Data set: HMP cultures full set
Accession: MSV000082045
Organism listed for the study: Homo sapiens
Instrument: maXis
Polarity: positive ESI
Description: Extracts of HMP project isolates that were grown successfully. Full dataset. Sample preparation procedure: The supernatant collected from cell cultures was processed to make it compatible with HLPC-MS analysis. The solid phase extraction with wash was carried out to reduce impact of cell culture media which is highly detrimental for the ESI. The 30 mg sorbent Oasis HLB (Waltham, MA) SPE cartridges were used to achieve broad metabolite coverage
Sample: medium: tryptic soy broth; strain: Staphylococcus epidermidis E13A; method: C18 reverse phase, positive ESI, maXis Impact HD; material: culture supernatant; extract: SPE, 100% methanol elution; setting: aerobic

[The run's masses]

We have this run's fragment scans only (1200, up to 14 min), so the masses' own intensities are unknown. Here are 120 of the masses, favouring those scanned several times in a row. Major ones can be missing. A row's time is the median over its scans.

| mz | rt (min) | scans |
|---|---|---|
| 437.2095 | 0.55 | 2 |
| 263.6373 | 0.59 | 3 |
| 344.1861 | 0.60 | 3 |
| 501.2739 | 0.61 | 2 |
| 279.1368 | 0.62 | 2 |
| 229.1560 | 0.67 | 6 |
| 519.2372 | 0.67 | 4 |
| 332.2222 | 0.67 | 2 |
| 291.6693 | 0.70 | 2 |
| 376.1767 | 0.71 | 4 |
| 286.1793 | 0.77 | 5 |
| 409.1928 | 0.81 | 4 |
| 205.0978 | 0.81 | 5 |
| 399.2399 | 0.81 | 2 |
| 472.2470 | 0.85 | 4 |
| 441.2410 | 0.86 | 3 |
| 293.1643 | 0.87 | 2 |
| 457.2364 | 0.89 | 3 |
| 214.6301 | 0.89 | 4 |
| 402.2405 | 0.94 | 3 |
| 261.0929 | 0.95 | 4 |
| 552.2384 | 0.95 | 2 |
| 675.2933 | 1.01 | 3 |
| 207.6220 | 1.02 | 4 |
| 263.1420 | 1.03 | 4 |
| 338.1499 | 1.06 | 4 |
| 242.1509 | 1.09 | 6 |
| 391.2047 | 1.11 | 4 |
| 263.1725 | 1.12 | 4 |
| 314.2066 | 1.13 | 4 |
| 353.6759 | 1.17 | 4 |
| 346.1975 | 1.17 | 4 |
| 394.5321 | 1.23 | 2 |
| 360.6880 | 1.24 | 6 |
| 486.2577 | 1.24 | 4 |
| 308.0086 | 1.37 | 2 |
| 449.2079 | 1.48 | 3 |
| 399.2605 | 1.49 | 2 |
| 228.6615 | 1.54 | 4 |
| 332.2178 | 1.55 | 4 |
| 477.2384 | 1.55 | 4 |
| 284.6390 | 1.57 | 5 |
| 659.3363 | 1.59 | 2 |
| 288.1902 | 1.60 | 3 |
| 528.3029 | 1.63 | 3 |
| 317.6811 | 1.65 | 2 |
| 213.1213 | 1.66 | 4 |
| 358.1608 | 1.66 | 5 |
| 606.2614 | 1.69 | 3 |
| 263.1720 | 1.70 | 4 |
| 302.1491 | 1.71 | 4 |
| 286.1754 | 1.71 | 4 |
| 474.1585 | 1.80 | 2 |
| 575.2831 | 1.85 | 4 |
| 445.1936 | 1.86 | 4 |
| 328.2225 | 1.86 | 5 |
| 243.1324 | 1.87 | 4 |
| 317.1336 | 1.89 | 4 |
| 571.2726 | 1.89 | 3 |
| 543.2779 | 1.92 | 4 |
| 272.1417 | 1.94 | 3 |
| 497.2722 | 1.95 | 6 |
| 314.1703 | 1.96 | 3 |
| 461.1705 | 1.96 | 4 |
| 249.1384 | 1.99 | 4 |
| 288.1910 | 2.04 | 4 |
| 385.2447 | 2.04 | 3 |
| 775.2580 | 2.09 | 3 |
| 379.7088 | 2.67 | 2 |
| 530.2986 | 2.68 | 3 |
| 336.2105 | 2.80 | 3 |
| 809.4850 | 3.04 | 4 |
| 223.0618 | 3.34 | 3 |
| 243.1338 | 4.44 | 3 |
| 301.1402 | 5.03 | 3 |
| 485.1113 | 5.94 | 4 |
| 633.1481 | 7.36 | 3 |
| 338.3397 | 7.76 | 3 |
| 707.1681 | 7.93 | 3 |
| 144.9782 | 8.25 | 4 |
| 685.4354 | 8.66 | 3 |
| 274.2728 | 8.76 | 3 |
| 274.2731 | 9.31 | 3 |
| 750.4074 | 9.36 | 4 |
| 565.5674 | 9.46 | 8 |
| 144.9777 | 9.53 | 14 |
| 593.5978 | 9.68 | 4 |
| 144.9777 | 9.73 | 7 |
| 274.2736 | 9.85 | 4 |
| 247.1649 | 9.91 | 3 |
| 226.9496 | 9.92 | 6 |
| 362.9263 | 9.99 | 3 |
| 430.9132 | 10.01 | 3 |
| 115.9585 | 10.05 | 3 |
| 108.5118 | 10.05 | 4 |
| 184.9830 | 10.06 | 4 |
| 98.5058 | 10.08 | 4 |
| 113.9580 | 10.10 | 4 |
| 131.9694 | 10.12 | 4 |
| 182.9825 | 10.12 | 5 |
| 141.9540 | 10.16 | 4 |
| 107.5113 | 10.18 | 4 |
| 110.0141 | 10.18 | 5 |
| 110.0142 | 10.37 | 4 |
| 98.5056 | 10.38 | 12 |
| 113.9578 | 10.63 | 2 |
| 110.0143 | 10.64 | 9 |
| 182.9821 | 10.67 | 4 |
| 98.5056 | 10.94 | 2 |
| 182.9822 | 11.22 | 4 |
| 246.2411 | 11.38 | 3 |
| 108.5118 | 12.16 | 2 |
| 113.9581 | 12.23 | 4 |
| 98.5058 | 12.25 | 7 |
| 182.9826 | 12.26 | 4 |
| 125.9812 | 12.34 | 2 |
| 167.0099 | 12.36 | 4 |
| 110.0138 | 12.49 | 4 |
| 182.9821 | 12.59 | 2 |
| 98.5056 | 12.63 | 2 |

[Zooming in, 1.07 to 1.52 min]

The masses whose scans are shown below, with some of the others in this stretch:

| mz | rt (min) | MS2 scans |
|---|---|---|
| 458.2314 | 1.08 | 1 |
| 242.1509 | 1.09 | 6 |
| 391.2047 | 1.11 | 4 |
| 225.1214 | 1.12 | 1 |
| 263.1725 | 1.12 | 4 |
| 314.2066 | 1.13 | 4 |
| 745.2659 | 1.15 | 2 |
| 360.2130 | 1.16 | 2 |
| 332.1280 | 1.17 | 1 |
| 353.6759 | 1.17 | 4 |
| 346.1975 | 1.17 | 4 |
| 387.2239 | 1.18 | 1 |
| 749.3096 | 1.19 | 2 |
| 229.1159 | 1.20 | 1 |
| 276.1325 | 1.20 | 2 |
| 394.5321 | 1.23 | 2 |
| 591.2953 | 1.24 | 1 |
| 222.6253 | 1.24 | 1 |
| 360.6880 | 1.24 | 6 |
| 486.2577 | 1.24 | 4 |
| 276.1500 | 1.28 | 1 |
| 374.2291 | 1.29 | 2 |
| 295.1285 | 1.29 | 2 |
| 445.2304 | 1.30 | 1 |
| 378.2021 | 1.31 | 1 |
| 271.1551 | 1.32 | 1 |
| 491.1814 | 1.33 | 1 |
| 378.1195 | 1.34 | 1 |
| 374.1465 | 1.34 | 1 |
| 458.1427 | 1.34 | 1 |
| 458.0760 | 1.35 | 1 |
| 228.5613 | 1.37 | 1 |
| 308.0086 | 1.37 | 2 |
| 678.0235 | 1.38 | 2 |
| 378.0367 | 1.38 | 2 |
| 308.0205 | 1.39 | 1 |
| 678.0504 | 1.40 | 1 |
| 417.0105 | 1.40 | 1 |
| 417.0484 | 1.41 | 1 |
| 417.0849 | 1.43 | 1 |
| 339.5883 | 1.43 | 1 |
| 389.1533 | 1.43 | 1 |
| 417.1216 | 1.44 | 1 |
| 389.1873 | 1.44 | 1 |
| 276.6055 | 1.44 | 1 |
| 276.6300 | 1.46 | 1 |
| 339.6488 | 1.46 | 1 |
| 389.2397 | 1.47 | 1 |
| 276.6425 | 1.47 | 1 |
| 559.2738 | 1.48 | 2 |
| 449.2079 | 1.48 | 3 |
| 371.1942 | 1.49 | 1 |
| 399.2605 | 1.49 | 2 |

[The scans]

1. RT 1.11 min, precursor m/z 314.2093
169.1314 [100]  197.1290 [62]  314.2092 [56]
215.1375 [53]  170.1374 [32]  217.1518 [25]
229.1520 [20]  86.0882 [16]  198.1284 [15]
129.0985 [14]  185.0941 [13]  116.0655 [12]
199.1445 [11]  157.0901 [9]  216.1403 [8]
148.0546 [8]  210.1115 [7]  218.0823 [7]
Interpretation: Composition C15H28N3O4+; not identified further. This scan alone may not settle the call. Some main peaks are unassigned, so the spectrum may be mixed.

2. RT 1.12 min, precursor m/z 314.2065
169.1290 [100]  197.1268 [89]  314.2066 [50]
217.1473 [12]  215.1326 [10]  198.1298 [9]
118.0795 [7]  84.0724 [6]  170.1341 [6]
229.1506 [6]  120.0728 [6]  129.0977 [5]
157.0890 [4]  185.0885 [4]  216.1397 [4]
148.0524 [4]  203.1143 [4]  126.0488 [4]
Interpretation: Composition C15H28N3O4+; not identified further. This scan alone may not settle the call.

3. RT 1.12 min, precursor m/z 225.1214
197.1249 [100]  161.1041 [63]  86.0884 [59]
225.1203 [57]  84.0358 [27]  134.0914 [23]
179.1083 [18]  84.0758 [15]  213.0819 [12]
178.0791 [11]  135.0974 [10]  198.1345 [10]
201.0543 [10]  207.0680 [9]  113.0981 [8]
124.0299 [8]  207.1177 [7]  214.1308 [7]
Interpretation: Precursor loses CO to 197.1249, CH2O2 + H2O to 161.1041.

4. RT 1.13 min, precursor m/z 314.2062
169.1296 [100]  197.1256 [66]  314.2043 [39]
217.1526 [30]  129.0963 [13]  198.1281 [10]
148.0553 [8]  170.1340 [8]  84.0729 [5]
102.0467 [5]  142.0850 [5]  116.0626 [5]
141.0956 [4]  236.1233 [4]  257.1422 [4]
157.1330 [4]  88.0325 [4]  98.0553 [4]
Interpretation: Composition C15H28N3O4+; not identified further. This scan alone may not settle the call. Some main peaks are unassigned, so the spectrum may be mixed.

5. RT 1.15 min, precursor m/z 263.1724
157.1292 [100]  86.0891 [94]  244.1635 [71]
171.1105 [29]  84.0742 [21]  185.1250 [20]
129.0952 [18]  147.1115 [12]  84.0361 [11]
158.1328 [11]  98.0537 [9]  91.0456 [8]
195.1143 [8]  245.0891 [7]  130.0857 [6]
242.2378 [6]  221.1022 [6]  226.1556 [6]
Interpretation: Precursor loses C6H6 to 185.1250. Small ions: 147.1115 C6H15N2O2+.

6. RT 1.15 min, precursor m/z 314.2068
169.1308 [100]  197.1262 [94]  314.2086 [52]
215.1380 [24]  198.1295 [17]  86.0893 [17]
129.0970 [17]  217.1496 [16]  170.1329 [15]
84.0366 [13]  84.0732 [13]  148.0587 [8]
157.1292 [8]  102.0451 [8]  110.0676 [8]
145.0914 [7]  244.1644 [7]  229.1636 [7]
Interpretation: Composition C15H28N3O4+; not identified further. This scan alone may not settle the call. Some main peaks are unassigned, so the spectrum may be mixed.

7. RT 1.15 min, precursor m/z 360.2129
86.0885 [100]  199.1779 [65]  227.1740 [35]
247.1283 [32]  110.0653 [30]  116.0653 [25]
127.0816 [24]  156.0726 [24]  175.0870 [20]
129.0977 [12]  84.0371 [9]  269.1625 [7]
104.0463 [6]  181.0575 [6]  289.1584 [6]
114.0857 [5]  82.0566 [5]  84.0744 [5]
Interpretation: Ion C16H30N3O6+, likely [M+H]+ of C16H29N3O6; structure open.

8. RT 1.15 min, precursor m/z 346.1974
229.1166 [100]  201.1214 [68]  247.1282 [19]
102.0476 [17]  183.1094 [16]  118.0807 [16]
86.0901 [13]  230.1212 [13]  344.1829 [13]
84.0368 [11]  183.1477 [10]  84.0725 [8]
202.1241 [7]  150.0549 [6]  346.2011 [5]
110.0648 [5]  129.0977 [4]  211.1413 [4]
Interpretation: Ion C15H28N3O6+, likely [M+H]+ of C15H27N3O6; structure open.
Ranked candidates for C15H27N3O6 [M+H]+:
Val-Glu-Val, CC(C)C(N)C(=O)NC(CCC(=O)O)C(=O)NC(C(=O)O)C(C)C (0.08)
Glu-Val-Val, CC(C)C(NC(=O)C(NC(=O)C(N)CCC(=O)O)C(C)C)C(=O)O (0.03)
something else (0.89)

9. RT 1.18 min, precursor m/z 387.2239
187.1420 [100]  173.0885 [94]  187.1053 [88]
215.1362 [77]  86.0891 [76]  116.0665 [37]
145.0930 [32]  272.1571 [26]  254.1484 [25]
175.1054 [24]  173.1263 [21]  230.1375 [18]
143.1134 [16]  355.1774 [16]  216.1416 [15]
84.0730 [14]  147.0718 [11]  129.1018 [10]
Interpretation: Tentative composition C17H31N4O6+. Another ion of the same compound would help confirm this.

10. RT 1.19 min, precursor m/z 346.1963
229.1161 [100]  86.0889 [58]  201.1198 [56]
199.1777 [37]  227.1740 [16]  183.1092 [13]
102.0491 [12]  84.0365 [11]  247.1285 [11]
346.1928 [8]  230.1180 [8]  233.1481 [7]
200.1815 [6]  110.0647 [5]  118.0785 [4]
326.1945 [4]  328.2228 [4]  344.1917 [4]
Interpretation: Fragments: 229.1161 C10H17N2O4+, 227.1740 C12H23N2O2+. Ion C15H28N3O6+, likely [M+H]+ of C15H27N3O6; structure open.

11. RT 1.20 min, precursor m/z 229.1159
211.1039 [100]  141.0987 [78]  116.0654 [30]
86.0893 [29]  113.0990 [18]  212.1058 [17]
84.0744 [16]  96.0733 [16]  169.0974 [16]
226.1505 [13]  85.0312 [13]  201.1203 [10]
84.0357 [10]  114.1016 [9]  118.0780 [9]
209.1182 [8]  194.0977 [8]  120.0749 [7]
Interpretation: Precursor loses H2O to 211.1039, CO to 201.1203. Tentative composition C8H18N2NaO4+.

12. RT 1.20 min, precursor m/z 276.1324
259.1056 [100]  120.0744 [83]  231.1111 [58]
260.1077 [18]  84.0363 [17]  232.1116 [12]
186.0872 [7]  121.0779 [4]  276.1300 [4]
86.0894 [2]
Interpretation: Precursor loses NH3 to 259.1056, CH3NO to 231.1111. Tentative composition C14H18N3O3+.
Ranked candidates for C14H17N3O3 [M+H]+:
Cyclo(S-Phe-S-Gln), NC(=O)CCC1NC(=O)C(Cc2ccccc2)NC1=O (0.45)
something else (0.55)

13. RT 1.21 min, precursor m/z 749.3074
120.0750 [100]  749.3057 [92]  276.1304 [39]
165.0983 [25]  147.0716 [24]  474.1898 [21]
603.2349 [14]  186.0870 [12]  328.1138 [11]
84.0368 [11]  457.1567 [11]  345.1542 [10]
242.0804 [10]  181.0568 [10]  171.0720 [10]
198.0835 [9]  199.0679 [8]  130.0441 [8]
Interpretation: Tentative composition C32H45N8O13+.
Ranked candidates for C32H44N8O13 [M+H]+:
C=C(NC(=O)C(CCC(N)=O)NC(=O)C(N)Cc1ccccc1)C(=O)NC(CCC(=O)O)C(=O)NC(CCC(=O)O)C(=O)NC(CCC(N)=O)C(=O)O (in silico) (0.11)
something else (0.89)

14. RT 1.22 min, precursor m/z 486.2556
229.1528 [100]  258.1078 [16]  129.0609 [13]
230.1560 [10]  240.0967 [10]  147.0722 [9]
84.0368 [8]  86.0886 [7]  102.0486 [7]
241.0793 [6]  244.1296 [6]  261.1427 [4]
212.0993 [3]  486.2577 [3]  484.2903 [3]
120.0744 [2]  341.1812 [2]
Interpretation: Tentative composition C21H36N5O8+.

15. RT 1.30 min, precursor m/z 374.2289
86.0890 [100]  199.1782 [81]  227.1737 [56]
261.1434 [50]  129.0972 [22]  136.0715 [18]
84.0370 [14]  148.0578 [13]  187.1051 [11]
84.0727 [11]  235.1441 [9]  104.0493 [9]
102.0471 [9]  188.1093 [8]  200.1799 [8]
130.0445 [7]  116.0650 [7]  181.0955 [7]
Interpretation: Ion C17H32N3O6+, likely [M+H]+ of C17H31N3O6; structure open. Some main peaks are unassigned, so the spectrum may be mixed.

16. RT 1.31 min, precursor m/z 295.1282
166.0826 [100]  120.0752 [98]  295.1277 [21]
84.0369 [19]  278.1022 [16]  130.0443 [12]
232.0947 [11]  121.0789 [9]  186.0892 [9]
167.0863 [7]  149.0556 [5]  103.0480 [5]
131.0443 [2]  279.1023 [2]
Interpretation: Precursor loses NH3 to 278.1022. Tentatively Glutamylphenylalanine, NC(CCC(=O)NC(Cc1ccccc1)C(=O)O)C(=O)O (C14H18N2O5, [M+H]+).

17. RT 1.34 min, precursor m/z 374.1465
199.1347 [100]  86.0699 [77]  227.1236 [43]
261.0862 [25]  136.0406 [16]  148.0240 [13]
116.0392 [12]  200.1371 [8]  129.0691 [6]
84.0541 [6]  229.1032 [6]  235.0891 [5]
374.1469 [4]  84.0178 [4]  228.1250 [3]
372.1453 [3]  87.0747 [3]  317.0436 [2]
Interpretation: Small ions: 129.0691 C10H9+, 86.0699 C3H8N3+.

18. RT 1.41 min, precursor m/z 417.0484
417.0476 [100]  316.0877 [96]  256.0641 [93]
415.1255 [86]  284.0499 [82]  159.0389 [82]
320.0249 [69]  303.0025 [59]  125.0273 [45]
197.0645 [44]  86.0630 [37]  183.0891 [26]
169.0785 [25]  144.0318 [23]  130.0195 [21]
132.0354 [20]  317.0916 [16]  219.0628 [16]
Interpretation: Not annotated.

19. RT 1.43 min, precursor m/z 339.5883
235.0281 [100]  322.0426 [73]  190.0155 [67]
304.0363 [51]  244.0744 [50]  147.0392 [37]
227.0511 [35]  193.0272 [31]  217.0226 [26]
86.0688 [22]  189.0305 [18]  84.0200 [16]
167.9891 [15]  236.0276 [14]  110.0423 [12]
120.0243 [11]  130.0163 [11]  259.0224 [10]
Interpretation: No annotation.

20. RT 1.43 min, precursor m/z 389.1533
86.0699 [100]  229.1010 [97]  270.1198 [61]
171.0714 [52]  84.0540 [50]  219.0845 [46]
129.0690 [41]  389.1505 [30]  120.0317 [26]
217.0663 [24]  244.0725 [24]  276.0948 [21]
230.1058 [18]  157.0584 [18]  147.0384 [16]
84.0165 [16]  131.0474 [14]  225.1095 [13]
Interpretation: Small ions: 129.0690 C10H9+, 86.0699 C3H8N3+.

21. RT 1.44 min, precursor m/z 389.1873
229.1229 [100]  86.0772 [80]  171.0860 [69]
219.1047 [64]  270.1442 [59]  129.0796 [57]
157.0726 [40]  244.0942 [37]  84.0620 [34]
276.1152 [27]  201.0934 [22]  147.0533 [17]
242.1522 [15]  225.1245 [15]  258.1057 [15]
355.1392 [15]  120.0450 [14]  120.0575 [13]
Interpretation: Small ions: 171.0860 C6H11N4O2+.

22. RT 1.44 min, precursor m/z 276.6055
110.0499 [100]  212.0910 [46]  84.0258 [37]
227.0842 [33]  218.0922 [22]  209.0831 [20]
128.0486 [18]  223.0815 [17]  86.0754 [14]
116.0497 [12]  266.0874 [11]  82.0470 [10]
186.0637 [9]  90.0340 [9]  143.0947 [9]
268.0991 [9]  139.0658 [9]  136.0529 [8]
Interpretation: Unknown.

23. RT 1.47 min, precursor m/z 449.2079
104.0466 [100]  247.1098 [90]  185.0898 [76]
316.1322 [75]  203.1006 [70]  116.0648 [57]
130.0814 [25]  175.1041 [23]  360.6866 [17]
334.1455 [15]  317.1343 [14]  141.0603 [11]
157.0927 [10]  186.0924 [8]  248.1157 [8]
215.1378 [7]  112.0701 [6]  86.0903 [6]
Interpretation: [M+H]+ of C18H32N4O7S; a weak lead is CSCCC(NC(=O)C(NC(=O)C(N)C(C)O)C(C)O)C(=O)N1CCCC1C(=O)O or something close to it. Likely class: Carboxylic acids and derivatives.

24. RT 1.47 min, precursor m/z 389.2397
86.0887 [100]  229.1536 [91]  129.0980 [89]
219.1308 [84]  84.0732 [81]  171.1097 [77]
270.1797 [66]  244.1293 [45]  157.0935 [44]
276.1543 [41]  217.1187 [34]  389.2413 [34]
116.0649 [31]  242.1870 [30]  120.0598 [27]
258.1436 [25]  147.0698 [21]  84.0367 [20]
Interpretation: Composition C17H33N4O6+; not identified further. This scan alone may not settle the call.

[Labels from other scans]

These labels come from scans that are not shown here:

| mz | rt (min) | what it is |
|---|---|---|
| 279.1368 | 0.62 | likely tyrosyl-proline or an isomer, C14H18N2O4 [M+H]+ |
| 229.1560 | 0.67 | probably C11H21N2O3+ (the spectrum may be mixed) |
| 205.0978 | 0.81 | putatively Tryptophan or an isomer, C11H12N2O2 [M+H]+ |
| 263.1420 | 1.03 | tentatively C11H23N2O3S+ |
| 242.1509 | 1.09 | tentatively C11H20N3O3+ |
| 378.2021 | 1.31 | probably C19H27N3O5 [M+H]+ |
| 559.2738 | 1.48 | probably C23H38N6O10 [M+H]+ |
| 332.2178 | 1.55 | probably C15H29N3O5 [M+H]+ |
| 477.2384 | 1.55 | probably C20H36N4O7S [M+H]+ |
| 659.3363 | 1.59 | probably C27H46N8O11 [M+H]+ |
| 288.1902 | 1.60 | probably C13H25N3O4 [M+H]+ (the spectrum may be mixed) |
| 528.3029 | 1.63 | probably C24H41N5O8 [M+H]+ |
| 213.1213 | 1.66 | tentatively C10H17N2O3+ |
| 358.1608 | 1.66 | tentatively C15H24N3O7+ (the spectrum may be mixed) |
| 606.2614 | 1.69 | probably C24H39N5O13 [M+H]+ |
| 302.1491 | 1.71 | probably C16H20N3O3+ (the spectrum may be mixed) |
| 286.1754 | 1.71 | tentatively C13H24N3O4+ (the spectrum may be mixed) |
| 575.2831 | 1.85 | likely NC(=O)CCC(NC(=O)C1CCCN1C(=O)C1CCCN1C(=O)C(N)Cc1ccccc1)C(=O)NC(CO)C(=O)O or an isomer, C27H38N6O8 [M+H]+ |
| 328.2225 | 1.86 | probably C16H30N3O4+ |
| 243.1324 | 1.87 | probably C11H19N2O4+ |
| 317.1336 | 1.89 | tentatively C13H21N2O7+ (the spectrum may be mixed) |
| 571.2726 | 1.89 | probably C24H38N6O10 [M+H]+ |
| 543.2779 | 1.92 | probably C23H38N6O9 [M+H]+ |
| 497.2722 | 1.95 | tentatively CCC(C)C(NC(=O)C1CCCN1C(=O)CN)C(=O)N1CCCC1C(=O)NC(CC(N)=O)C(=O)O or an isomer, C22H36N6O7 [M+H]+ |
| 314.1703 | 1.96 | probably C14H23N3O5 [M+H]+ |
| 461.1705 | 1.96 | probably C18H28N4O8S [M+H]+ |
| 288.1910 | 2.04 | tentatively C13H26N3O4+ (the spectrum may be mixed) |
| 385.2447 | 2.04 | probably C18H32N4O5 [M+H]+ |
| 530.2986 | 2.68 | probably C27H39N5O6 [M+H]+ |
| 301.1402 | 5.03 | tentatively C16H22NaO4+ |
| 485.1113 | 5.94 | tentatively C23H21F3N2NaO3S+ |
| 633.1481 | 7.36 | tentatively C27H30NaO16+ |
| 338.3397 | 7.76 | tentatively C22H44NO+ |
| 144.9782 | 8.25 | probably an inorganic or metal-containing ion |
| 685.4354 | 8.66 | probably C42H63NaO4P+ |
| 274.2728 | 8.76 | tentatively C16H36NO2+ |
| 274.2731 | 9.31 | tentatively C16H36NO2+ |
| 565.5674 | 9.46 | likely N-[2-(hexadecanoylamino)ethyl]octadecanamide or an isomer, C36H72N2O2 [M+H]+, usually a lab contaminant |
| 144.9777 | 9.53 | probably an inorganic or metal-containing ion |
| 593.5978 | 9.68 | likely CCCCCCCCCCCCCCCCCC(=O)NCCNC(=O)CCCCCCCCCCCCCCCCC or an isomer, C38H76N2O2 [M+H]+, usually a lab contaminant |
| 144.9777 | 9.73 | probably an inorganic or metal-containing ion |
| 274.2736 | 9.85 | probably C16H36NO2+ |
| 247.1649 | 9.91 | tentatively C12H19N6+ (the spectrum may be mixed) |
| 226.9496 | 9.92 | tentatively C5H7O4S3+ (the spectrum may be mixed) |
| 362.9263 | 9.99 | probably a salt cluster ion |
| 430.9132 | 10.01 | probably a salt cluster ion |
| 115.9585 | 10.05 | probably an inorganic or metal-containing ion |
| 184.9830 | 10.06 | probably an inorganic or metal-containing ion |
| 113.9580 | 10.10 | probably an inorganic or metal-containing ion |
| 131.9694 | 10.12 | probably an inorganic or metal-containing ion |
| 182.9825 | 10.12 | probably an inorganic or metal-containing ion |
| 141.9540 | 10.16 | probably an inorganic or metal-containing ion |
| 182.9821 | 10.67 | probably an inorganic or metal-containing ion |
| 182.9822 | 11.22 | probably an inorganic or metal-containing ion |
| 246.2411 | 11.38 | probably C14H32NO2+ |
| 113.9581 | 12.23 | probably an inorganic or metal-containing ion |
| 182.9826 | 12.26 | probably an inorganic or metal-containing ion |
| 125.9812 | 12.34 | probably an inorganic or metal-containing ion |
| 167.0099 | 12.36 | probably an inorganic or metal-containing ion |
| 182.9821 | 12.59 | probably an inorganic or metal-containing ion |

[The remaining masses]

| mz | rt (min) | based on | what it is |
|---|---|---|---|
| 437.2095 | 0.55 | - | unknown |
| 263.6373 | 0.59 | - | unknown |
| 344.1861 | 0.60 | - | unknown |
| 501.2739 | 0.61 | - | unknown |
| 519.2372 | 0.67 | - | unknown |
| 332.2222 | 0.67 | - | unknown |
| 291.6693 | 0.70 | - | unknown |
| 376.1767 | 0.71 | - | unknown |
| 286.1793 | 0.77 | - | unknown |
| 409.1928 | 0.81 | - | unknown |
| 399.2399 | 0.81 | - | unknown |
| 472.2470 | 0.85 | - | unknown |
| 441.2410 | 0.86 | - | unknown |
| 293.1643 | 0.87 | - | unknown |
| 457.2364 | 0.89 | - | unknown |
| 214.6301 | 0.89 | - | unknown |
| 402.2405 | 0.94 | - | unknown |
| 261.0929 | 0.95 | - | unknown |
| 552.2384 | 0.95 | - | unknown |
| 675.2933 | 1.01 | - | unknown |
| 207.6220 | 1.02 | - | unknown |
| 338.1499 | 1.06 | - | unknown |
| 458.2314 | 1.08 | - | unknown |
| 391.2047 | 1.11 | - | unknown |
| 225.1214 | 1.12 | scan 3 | unknown |
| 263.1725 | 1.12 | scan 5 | unknown |
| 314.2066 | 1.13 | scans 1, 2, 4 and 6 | probably C15H28N3O4+ (the spectrum may be mixed) |
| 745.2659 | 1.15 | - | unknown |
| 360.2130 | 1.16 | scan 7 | probably C16H29N3O6 [M+H]+ |
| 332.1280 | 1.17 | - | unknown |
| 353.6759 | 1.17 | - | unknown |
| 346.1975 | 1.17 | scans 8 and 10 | probably C15H27N3O6 [M+H]+ |
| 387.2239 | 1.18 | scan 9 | tentatively C17H31N4O6+ |
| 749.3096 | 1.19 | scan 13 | tentatively C32H45N8O13+ |
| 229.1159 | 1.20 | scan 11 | tentatively C8H18N2NaO4+ |
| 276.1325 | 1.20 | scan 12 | tentatively C14H18N3O3+ |
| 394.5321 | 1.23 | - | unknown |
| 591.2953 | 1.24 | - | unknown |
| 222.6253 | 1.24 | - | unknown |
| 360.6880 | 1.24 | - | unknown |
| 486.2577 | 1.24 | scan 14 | tentatively C21H36N5O8+ |
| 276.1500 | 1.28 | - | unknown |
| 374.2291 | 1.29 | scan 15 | probably C17H31N3O6 [M+H]+ (the spectrum may be mixed) |
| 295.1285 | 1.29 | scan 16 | tentatively Glutamylphenylalanine, C14H18N2O5 [M+H]+ |
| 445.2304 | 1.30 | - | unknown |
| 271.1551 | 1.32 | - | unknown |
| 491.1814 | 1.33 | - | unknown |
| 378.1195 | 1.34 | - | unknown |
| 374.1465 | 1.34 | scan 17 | unknown |
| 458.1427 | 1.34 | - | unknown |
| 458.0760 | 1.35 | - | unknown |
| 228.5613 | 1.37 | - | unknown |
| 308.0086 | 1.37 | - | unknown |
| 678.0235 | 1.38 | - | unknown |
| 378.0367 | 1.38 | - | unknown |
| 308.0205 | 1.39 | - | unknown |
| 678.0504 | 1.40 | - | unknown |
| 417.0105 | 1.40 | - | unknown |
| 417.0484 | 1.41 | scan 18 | unknown |
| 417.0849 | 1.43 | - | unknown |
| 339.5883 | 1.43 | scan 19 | unknown |
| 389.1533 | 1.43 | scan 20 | unknown |
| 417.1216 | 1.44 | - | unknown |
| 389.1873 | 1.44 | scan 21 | unknown |
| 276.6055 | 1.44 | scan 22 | unknown |
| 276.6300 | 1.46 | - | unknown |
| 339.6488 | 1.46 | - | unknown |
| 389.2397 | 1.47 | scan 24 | probably C17H33N4O6+ |
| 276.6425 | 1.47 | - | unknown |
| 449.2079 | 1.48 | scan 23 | tentatively CSCCC(NC(=O)C(NC(=O)C(N)C(C)O)C(C)O)C(=O)N1CCCC1C(=O)O or an isomer, C18H32N4O7S [M+H]+ |
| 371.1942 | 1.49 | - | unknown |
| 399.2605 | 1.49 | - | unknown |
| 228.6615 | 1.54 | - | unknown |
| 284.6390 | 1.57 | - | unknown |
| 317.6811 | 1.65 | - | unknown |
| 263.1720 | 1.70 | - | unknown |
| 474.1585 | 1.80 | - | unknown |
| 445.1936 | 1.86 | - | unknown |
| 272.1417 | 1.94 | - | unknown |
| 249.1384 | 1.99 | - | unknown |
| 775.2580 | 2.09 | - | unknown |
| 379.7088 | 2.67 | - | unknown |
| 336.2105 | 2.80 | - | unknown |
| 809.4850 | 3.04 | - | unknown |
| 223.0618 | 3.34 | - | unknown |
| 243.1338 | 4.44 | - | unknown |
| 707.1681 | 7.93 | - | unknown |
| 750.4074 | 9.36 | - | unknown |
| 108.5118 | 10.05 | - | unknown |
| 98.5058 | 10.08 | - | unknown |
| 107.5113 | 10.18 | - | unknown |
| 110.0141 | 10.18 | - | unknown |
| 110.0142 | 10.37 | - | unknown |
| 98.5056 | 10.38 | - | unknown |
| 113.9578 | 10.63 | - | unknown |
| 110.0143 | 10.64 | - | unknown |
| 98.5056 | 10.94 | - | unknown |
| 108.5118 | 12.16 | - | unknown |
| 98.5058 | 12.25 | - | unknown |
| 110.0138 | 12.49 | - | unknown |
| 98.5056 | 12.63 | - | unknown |